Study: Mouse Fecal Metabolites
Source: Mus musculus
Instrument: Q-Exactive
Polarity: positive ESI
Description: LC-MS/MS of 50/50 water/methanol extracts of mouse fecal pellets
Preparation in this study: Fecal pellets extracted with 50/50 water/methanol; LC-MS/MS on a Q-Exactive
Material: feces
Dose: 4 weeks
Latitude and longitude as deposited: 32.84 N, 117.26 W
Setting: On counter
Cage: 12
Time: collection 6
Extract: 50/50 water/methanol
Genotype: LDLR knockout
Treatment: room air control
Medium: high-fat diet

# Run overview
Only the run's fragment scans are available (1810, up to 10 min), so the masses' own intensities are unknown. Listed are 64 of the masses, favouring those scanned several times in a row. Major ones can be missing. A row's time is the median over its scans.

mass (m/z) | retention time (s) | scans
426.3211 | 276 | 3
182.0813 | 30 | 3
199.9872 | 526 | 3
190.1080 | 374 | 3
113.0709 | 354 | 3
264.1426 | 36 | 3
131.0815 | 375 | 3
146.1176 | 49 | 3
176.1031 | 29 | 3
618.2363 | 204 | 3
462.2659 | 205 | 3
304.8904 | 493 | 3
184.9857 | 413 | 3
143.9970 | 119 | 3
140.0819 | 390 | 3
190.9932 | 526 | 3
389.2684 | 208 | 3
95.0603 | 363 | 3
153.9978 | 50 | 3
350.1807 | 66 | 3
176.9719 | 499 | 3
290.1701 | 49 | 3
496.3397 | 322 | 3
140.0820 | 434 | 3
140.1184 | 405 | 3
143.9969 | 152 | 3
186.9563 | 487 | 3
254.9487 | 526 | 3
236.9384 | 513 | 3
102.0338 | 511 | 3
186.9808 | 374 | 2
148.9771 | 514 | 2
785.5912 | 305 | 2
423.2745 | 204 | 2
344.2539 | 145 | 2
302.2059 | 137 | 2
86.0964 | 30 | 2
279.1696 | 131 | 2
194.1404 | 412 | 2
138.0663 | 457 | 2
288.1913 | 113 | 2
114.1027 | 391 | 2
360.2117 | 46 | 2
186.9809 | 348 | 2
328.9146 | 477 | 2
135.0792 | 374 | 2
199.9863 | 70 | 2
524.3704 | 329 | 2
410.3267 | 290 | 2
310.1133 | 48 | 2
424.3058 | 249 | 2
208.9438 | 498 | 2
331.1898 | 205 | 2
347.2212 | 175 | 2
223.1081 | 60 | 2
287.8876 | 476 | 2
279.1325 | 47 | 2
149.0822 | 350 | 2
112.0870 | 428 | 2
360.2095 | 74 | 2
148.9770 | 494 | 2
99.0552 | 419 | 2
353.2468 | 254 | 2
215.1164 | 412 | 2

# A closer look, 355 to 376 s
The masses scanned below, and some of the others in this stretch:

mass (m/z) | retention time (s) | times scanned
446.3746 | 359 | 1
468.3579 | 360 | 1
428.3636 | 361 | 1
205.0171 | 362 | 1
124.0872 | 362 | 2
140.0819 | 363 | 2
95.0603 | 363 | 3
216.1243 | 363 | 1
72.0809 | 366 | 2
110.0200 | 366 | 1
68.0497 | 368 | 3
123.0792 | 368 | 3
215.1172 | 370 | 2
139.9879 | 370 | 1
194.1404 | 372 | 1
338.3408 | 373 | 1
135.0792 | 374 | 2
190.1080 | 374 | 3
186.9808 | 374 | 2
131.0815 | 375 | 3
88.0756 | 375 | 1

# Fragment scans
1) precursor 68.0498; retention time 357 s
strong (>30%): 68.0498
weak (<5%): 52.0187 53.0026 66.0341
Ion C4H6N+, likely [M+H]+ of C4H5N; structure open.

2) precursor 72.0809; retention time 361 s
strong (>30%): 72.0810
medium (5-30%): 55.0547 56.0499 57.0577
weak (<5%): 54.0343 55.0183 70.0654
Ion C4H10N+, likely [M+H]+ of C4H9N; structure open. Confidence 0.91.
Chance of each structure for C4H9N [M+H]+: Pyrrolidine, C1CCNC1: 0.26; 3-Buten-1-amine, C=CCCN: 0.08; cyclopropyl(methanidyl)azanium, [CH2-][NH2+]C1CC1: 0.03; something else: 0.63
Assigned peaks: 55.0547 C4H7+ (loss of NH3); 56.0499 C3H6N+ (loss of CH4); 72.0810 precursor

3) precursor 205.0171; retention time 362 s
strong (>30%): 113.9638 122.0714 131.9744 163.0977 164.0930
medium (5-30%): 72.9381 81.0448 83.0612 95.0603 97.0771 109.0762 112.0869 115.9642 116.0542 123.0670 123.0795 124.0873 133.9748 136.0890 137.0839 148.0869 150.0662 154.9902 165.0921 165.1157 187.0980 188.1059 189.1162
Likely iron adduct ion: FeC7H9N4+. This scan alone may not settle the call. Confidence 0.75.

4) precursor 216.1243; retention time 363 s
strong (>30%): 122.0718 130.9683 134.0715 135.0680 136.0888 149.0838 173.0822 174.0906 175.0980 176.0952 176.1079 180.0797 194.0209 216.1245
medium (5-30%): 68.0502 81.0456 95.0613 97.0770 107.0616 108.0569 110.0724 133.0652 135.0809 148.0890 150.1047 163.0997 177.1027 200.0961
Ion formula C11H14N5+; adduct and structure open. This scan alone may not settle the call.

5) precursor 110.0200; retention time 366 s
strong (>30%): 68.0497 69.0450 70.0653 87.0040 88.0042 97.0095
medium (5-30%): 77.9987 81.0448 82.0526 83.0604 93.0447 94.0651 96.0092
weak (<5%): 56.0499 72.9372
Unassigned.

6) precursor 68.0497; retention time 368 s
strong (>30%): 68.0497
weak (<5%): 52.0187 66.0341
Ion C4H6N+, likely [M+H]+ of C4H5N; structure open.

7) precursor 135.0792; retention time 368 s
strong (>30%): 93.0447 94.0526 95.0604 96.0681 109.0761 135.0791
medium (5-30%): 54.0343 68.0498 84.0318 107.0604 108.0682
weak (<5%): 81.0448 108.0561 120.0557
Precursor loses HCN to 108.0682. Small ions: 107.0604 C6H7N2+, 95.0604 C5H7N2+, 93.0447 C5H5N2+, 68.0498 C4H6N+.

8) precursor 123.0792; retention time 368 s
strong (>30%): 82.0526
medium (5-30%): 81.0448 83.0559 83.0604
Small ions: 83.0604 C4H7N2+, 81.0448 C4H5N2+.

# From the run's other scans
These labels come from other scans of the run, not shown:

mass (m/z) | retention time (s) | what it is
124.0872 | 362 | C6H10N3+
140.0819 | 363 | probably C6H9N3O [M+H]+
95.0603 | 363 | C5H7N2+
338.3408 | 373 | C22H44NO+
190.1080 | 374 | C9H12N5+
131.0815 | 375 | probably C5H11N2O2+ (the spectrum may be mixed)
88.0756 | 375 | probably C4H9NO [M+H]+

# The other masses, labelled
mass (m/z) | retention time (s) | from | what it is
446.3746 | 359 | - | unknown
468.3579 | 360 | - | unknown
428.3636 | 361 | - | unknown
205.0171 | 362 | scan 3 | probably an iron adduct ion
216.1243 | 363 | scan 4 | probably C11H14N5+
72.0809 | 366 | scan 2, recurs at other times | probably C4H9N [M+H]+ (perhaps background, or a peak's tail)
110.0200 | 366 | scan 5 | unknown
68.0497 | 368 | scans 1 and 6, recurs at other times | probably C4H5N [M+H]+ (perhaps background, or a peak's tail)
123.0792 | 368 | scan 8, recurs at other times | unknown (perhaps background, or a peak's tail)
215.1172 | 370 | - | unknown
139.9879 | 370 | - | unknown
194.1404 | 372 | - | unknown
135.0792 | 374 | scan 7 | unknown
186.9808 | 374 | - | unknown